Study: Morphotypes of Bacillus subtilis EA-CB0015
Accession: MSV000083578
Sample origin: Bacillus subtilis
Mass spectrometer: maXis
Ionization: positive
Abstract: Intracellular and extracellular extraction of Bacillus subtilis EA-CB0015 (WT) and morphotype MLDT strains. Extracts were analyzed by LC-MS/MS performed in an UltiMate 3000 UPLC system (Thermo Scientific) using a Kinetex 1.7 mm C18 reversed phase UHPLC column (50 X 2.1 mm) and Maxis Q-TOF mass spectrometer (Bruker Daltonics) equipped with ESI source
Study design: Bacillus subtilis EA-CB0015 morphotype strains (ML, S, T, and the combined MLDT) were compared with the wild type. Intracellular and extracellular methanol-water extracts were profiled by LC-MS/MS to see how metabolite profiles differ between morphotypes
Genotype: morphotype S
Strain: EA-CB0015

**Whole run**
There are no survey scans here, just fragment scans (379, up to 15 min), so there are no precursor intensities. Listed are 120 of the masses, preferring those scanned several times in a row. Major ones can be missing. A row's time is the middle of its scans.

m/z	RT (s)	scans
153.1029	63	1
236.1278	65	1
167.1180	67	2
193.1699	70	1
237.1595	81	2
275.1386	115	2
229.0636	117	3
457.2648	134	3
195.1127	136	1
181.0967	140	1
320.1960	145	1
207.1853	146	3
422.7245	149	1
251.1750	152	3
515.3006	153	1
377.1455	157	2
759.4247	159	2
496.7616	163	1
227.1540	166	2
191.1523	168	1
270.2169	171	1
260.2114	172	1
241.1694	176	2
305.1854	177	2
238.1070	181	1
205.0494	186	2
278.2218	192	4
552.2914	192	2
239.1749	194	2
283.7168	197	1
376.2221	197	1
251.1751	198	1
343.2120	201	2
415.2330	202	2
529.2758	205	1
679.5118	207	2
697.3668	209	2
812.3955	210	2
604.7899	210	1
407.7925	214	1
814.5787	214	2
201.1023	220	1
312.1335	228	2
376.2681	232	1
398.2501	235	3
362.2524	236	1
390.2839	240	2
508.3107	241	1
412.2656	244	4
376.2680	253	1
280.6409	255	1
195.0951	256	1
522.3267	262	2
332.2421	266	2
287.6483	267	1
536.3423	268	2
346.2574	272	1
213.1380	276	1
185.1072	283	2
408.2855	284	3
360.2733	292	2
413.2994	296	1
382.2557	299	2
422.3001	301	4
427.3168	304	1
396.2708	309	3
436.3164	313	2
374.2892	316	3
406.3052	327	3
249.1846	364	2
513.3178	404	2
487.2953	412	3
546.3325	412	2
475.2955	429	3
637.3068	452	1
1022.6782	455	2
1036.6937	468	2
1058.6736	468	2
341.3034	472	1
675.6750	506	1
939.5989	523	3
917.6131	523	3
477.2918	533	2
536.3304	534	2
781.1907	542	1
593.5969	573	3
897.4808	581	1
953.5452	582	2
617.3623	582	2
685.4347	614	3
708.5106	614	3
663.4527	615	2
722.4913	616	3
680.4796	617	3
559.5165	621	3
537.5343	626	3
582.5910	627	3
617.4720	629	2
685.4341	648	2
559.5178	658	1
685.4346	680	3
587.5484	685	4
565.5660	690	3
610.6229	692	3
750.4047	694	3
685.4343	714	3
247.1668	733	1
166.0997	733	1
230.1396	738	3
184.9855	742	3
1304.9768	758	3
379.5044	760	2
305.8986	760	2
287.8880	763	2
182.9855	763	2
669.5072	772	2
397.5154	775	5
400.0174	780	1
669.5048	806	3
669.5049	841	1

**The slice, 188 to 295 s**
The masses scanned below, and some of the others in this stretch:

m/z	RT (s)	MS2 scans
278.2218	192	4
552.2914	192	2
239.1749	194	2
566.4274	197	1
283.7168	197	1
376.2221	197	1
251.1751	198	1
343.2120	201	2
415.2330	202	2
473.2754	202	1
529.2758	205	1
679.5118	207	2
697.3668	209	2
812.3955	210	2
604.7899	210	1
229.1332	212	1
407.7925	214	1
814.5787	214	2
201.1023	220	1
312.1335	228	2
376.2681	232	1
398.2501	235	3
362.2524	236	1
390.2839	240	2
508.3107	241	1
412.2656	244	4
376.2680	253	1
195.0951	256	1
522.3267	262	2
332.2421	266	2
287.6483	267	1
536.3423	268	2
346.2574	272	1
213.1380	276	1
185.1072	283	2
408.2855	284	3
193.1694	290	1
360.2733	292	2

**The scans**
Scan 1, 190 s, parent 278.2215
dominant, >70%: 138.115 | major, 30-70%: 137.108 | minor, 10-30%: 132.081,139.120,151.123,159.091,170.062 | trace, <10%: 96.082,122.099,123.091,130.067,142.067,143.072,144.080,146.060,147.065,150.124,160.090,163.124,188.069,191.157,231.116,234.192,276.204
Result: Formula candidates: C16H28N3O+, score 0.18. Small ions: 137.108 C8H13N2+, 132.081 C9H10N+.

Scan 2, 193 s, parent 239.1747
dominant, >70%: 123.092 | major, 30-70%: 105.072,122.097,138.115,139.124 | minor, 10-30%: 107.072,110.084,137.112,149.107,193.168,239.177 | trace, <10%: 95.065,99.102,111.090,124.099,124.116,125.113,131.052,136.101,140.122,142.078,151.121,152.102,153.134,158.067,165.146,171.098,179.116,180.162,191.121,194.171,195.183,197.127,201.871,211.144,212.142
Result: Likely formula C13H22N2O2 ([M+H]+, ion C13H23N2O2+). Likely class: Carboxylic acids and derivatives.
Assigned peaks:
- m/z 122.097 C8H12N+
- m/z 123.092 C7H11N2+
- m/z 139.124 C8H15N2+
- m/z 149.107 C9H13N2+
- m/z 197.127 C10H17N2O2+
- m/z 211.144 C11H19N2O2+
- m/z 239.177 C13H23N2O2+ precursor

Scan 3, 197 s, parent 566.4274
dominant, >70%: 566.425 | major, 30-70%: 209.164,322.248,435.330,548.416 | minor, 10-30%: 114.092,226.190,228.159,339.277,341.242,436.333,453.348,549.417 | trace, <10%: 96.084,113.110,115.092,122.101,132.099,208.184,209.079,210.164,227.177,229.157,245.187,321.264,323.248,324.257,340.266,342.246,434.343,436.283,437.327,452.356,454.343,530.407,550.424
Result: [M+H]+ of C30H55N5O5; best candidate, uncertain: O=C1CCCCCNC(=O)CCCCCNC(=O)CCCCCNC(=O)CCCCCNC(=O)CCCCCN1.
Assigned peaks:
- m/z 114.092 C6H12NO+
- m/z 226.190 C12H24N3O+
- m/z 227.177 C12H23N2O2+
- m/z 228.159 C12H22NO3+
- m/z 323.248 C17H31N4O2+
- m/z 339.277 C18H35N4O2+
- m/z 341.242 C18H33N2O4+
- m/z 548.416 C30H54N5O4+
- m/z 566.425 C30H56N5O5+ precursor
Possible structures for C30H55N5O5 [M+H]+ (probability):
- O=C1CCCCCNC(=O)CCCCCNC(=O)CCCCCNC(=O)CCCCCNC(=O)CCCCCN1 (0.56)
- other (0.44)

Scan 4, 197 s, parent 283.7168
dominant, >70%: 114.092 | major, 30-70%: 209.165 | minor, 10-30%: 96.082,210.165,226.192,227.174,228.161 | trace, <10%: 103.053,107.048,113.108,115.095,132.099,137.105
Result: Unassigned.

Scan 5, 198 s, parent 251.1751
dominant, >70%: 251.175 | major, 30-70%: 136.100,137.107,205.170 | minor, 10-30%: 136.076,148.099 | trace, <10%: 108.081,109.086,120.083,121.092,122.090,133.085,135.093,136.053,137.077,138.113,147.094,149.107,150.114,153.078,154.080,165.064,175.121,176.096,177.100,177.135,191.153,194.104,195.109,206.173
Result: Likely formula C14H22N2O2 ([M+H]+, ion C14H23N2O2+). Likely class: Carboxylic acids and derivatives.
Assigned peaks:
- m/z 108.081 C7H10N+
- m/z 120.083 C8H10N+
- m/z 135.093 C8H11N2+
- m/z 136.076 C8H10NO+
- m/z 137.107 C8H13N2+
- m/z 149.107 C9H13N2+
- m/z 205.170 C13H21N2+
- m/z 251.175 C14H23N2O2+ precursor

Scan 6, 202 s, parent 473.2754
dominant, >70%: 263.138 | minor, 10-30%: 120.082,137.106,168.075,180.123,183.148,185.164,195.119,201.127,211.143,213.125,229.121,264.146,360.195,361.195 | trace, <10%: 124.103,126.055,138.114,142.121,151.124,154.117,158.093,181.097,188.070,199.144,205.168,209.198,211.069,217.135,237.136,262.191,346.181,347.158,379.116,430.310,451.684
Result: Likely formula C25H36N4O5 ([M+H]+, ion C25H37N4O5+). This scan alone may not settle the call.
Assigned peaks:
- m/z 120.082 C8H10N+
- m/z 126.055 C6H8NO2+
- m/z 151.124 C9H15N2+
- m/z 158.093 C6H12N3O2+
- m/z 180.123 C7H18NO4+
- m/z 181.097 C9H13N2O2+
- m/z 183.148 C10H19N2O+
- m/z 185.164 C10H21N2O+
- m/z 195.119 C15H15+
- m/z 199.144 C10H19N2O2+
- m/z 201.127 C14H17O+
- m/z 211.143 C11H19N2O2+
- m/z 213.125 C10H17N2O3+
- m/z 217.135 C13H17N2O+
- m/z 237.136 C11H17N4O2+
- m/z 262.191 C15H24N3O+
- m/z 263.138 C14H19N2O3+
- m/z 346.181 C23H24NO2+
- m/z 361.195 C23H25N2O2+
Possible structures for C25H36N4O5 [M+H]+ (probability):
- CCC(C)C(N)C(=O)N1CCCC1C(=O)N1CCCC1C(=O)NC(Cc1ccccc1)C(=O)O (in silico) (0.06)
- CC(C)CC(N)C(=O)N1CCCC1C(=O)N1CCCC1C(=O)NC(Cc1ccccc1)C(=O)O (in silico) (0.05)
- other (0.89)

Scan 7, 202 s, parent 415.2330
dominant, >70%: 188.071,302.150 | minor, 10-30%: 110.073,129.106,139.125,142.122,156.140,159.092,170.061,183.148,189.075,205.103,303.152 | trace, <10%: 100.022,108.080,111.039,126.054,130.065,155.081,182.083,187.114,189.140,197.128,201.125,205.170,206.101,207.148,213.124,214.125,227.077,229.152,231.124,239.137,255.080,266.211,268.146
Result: [M+H]+ of C22H30N4O4; a weak lead is CCC(C)C(N)C(=O)N1CCCC1C(=O)NC(Cc1c[nH]c2ccccc12)C(=O)O or something close to it. Likely class: Carboxylic acids and derivatives. This scan alone may not settle the call.
Assigned peaks:
- m/z 108.080 C7H10N+
- m/z 130.065 C9H8N+
- m/z 155.081 C7H11N2O2+
- m/z 156.140 C9H18NO+
- m/z 159.092 C10H11N2+
- m/z 170.061 C11H8NO+
- m/z 182.083 C9H12NO3+
- m/z 183.148 C10H19N2O+
- m/z 187.114 C13H15O+
- m/z 188.071 C11H10NO2+
- m/z 189.140 C12H17N2+
- m/z 197.128 C10H17N2O2+
- m/z 201.125 C9H17N2O3+
- m/z 205.103 C16H13+
- m/z 205.170 C13H21N2+
- m/z 207.148 C12H19N2O+
- m/z 213.124 C10H17N2O3+
- m/z 214.125 C14H16NO+
- m/z 227.077 C8H11N4O4+
- m/z 231.124 C12H15N4O+
- m/z 266.211 C16H28NO2+
- m/z 268.146 C16H18N3O+
- m/z 302.150 C16H20N3O3+
Possible structures for C22H30N4O4 [M+H]+ (probability):
- CCC(C)C(N)C(=O)N1CCCC1C(=O)NC(Cc1c[nH]c2ccccc12)C(=O)O (0.22)
- CC(C)CC(N)C(=O)N1CCCC1C(=O)NC(Cc1c[nH]c2ccccc12)C(=O)O (0.15)
- other (0.63)

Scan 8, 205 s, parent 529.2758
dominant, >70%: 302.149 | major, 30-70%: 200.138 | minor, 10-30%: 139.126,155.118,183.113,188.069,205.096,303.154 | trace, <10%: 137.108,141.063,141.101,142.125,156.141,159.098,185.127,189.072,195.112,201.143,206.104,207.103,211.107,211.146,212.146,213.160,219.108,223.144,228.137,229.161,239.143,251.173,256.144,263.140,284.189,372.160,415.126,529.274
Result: Likely formula C26H36N6O6 ([M+H]+, ion C26H37N6O6+).
Assigned peaks:
- m/z 137.108 C8H13N2+
- m/z 155.118 C8H15N2O+
- m/z 183.113 C9H15N2O2+
- m/z 211.107 C10H15N2O3+
- m/z 213.160 C11H21N2O2+
- m/z 229.161 C16H21O+
- m/z 256.144 C15H18N3O+
- m/z 263.140 C14H19N2O3+
- m/z 529.274 C26H37N6O6+ precursor
Possible structures for C26H36N6O6 [M+H]+ (probability):
- CCC(C)C(NC(=O)C(N)CC(N)=O)C(=O)N1CCCC1C(=O)NC(Cc1c[nH]c2ccccc12)C(=O)O (in silico) (0.14)
- CC(C)CC(NC(=O)C(N)CC(N)=O)C(=O)N1CCCC1C(=O)NC(Cc1c[nH]c2ccccc12)C(=O)O (in silico) (0.04)
- other (0.82)

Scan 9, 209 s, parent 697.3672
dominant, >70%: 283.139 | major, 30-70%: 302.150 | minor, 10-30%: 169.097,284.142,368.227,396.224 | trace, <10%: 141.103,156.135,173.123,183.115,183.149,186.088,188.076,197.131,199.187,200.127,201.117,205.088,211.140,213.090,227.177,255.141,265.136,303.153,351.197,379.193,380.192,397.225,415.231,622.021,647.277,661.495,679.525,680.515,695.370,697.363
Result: Likely formula C34H48N8O8 ([M+H]+, ion C34H49N8O8+). Likely class: Polypeptides.
Assigned peaks:
- m/z 141.103 C7H13N2O+
- m/z 169.097 C8H13N2O2+
- m/z 211.140 C6H19N4O4+
- m/z 255.141 C6H19N6O5+
- m/z 302.150 C16H20N3O3+
- m/z 697.363 C34H49N8O8+ precursor
Possible structures for C34H48N8O8 [M+H]+ (probability):
- CCC(C)C(NC(=O)C(CC(N)=O)NC(=O)C(C)NC(=O)C1CCCN1)C(=O)N1CCCC1C(=O)NC(Cc1c[nH]c2ccccc12)C(=O)O (in silico) (0.17)
- other (0.83)

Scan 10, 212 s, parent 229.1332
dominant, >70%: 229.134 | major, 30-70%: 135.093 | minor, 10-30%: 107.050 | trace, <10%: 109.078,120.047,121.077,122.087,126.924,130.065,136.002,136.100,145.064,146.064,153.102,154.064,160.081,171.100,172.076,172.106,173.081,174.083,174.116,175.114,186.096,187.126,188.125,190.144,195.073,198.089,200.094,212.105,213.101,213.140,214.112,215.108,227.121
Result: Likely formula C14H16N2O ([M+H]+, ion C14H17N2O+).
Assigned peaks:
- m/z 107.050 C7H7O+
- m/z 121.077 C7H9N2+
- m/z 130.065 C9H8N+
- m/z 135.093 C8H11N2+
- m/z 145.064 C10H9O+
- m/z 153.102 C8H13N2O+
- m/z 154.064 C11H8N+
- m/z 172.076 C11H10NO+
- m/z 213.101 C13H13N2O+
- m/z 229.134 C14H17N2O+ precursor

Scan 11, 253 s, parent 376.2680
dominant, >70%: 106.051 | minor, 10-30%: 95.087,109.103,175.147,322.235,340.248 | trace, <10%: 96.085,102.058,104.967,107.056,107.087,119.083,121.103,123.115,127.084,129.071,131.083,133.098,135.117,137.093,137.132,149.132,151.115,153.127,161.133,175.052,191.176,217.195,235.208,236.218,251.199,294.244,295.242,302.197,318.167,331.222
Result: Likely formula C19H37NO6 ([M+H]+, ion C19H38NO6+).
Assigned peaks:
- m/z 95.087 C7H11+
- m/z 106.051 C3H8NO3+
- m/z 109.103 C8H13+
- m/z 121.103 C9H13+
- m/z 135.117 C10H15+
- m/z 149.132 C11H17+
- m/z 161.133 C12H17+
- m/z 175.147 C13H19+
- m/z 217.195 C16H25+
- m/z 235.208 C16H27O+
- m/z 294.244 C18H32NO2+
- m/z 340.248 C19H34NO4+
Possible structures for C19H37NO6 [M+H]+ (probability):
- O=C(CCCCCCCC(O)CCCCCCCO)NC(CO)C(=O)O (in silico) (0.07)
- O=C(CCCCCCCCC(O)CCCCCCO)NC(CO)C(=O)O (in silico) (0.07)
- other (0.86)

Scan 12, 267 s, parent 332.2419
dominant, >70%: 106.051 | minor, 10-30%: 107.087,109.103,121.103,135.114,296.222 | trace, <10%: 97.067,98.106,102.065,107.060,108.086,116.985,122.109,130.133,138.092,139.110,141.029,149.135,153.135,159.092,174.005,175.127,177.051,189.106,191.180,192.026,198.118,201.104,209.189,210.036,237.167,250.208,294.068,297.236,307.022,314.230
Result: Ion formula C17H34NO5+; adduct and structure open.
Assigned peaks:
- m/z 106.051 C3H8NO3+
- m/z 107.087 C8H11+
- m/z 121.103 C9H13+
- m/z 138.092 C8H12NO+
- m/z 191.180 C14H23+
- m/z 209.189 C14H25O+
- m/z 296.222 C17H30NO3+

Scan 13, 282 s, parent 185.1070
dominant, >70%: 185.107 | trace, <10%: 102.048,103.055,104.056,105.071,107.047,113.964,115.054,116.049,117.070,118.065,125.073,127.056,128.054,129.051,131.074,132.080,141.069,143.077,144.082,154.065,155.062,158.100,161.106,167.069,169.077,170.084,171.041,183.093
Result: Ion formula C12H13N2+; adduct and structure open.
Assigned peaks:
- m/z 103.055 C8H7+
- m/z 105.071 C8H9+
- m/z 115.054 C9H7+
- m/z 116.049 C8H6N+
- m/z 117.070 C9H9+
- m/z 118.065 C8H8N+
- m/z 132.080 C9H10N+
- m/z 144.082 C10H10N+
- m/z 154.065 C11H8N+
- m/z 155.062 C10H7N2+
- m/z 169.077 C11H9N2+
- m/z 185.107 C12H13N2+ precursor

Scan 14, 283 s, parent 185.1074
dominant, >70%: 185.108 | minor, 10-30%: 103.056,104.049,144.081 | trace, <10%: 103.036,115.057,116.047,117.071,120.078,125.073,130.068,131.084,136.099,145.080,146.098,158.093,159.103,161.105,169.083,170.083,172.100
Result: Ion formula C12H13N2+; adduct and structure open.
Assigned peaks:
- m/z 103.056 C8H7+
- m/z 104.049 C7H6N+
- m/z 117.071 C9H9+
- m/z 144.081 C10H10N+
- m/z 146.098 C10H12N+
- m/z 185.108 C12H13N2+ precursor

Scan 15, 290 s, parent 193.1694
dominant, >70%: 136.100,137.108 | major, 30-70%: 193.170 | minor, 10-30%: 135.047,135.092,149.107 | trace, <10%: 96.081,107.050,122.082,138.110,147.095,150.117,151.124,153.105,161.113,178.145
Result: Likely formula C12H20N2 ([M+H]+, ion C12H21N2+). Likely class: Diazines.
Assigned peaks:
- m/z 135.092 C8H11N2+
- m/z 137.108 C8H13N2+
- m/z 149.107 C9H13N2+
- m/z 193.170 C12H21N2+ precursor
Possible structures for C12H20N2 [M+H]+ (probability):
- Pyrazine, trimethyl(3-methylbutyl)-, Cc1nc(C)c(CCC(C)C)nc1C (0.49)
- 2,3,5-Trimethyl-6-(2-methylbutyl)pyrazine, CCC(C)Cc1nc(C)c(C)nc1C (0.15)
- other (0.36)

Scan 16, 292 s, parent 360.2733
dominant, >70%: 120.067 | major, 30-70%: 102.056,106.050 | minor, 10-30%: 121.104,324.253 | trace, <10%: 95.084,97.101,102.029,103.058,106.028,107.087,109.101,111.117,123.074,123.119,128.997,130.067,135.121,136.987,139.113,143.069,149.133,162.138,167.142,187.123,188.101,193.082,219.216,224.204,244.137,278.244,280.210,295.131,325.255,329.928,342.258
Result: Likely formula C19H37NO5 ([M+H]+, ion C19H38NO5+).
Assigned peaks:
- m/z 95.084 C7H11+
- m/z 97.101 C7H13+
- m/z 102.056 C4H8NO2+
- m/z 106.050 C3H8NO3+
- m/z 109.101 C8H13+
- m/z 111.117 C8H15+
- m/z 120.067 C4H10NO3+
- m/z 123.119 C9H15+
- m/z 139.113 C9H15O+
- m/z 149.133 C11H17+
- m/z 224.204 C14H26NO+
- m/z 324.253 C19H34NO3+
Possible structures for C19H37NO5 [M+H]+ (probability):
- CCCCCCCCCCCCC(O)CC(=O)NC(C(=O)O)C(C)O (in silico) (0.07)
- 4-hydroxy-2-(3-hydroxypentadecanoylamino)butanoic acid, CCCCCCCCCCCCC(O)CC(=O)NC(CCO)C(=O)O (in silico) (0.03)
- other (0.90)

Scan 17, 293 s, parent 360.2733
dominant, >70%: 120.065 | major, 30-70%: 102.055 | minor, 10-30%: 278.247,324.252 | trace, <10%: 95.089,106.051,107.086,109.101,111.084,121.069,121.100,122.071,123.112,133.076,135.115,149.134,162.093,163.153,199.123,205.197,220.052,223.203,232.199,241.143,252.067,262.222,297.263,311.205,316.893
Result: Likely formula C19H37NO5 ([M+H]+, ion C19H38NO5+). Likely class: Carboxylic acids and derivatives.
Assigned peaks:
- m/z 102.055 C4H8NO2+
- m/z 107.086 C8H11+
- m/z 109.101 C8H13+
- m/z 120.065 C4H10NO3+
- m/z 121.100 C9H13+
- m/z 278.247 C18H32NO+
- m/z 324.252 C19H34NO3+
Possible structures for C19H37NO5 [M+H]+ (probability):
- CC(O)C(NC(=O)CCCCCCCCCCCCCCO)C(=O)O (in silico) (0.09)
- CCCCCCCCCCCCC(O)CC(=O)NC(C(=O)O)C(C)O (in silico) (0.05)
- 4-hydroxy-2-(3-hydroxypentadecanoylamino)butanoic acid, CCCCCCCCCCCCC(O)CC(=O)NC(CCO)C(=O)O (in silico) (0.03)
- other (0.83)

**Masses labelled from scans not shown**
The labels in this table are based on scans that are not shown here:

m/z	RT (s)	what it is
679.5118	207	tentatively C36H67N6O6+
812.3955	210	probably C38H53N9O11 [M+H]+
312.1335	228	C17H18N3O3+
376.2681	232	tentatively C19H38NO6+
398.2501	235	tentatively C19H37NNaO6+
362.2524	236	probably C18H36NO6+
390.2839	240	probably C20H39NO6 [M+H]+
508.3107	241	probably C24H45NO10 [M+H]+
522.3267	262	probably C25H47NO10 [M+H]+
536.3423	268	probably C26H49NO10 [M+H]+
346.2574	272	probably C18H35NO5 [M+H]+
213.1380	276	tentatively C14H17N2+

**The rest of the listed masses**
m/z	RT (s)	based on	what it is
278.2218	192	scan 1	unknown
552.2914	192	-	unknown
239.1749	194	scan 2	probably C13H22N2O2 [M+H]+
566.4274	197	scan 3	tentatively O=C1CCCCCNC(=O)CCCCCNC(=O)CCCCCNC(=O)CCCCCNC(=O)CCCCCN1, C30H55N5O5 [M+H]+, usually a lab contaminant
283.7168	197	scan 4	unknown
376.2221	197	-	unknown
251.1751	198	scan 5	probably C14H22N2O2 [M+H]+
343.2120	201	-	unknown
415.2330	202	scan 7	tentatively CCC(C)C(N)C(=O)N1CCCC1C(=O)NC(Cc1c[nH]c2ccccc12)C(=O)O or an isomer, C22H30N4O4 [M+H]+
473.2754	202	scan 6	probably C25H36N4O5 [M+H]+
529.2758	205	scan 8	probably C26H36N6O6 [M+H]+
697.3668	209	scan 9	probably C34H48N8O8 [M+H]+
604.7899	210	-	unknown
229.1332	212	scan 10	probably C14H16N2O [M+H]+
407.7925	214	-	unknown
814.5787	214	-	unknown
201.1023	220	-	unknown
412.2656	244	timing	probably [M+Na]+ of the molecule that gives 390.2839 (C20H39NO6)
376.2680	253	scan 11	probably C19H37NO6 [M+H]+
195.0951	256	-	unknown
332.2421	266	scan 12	C17H34NO5+
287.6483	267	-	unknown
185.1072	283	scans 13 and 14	C12H13N2+
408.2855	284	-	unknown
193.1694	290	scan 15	probably C12H20N2 [M+H]+
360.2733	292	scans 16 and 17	probably C19H37NO5 [M+H]+

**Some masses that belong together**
- At 240 s, 2 masses probably come from one molecule, C20H39NO6: 390.2839 [M+H]+ and 412.2656 [M+Na]+.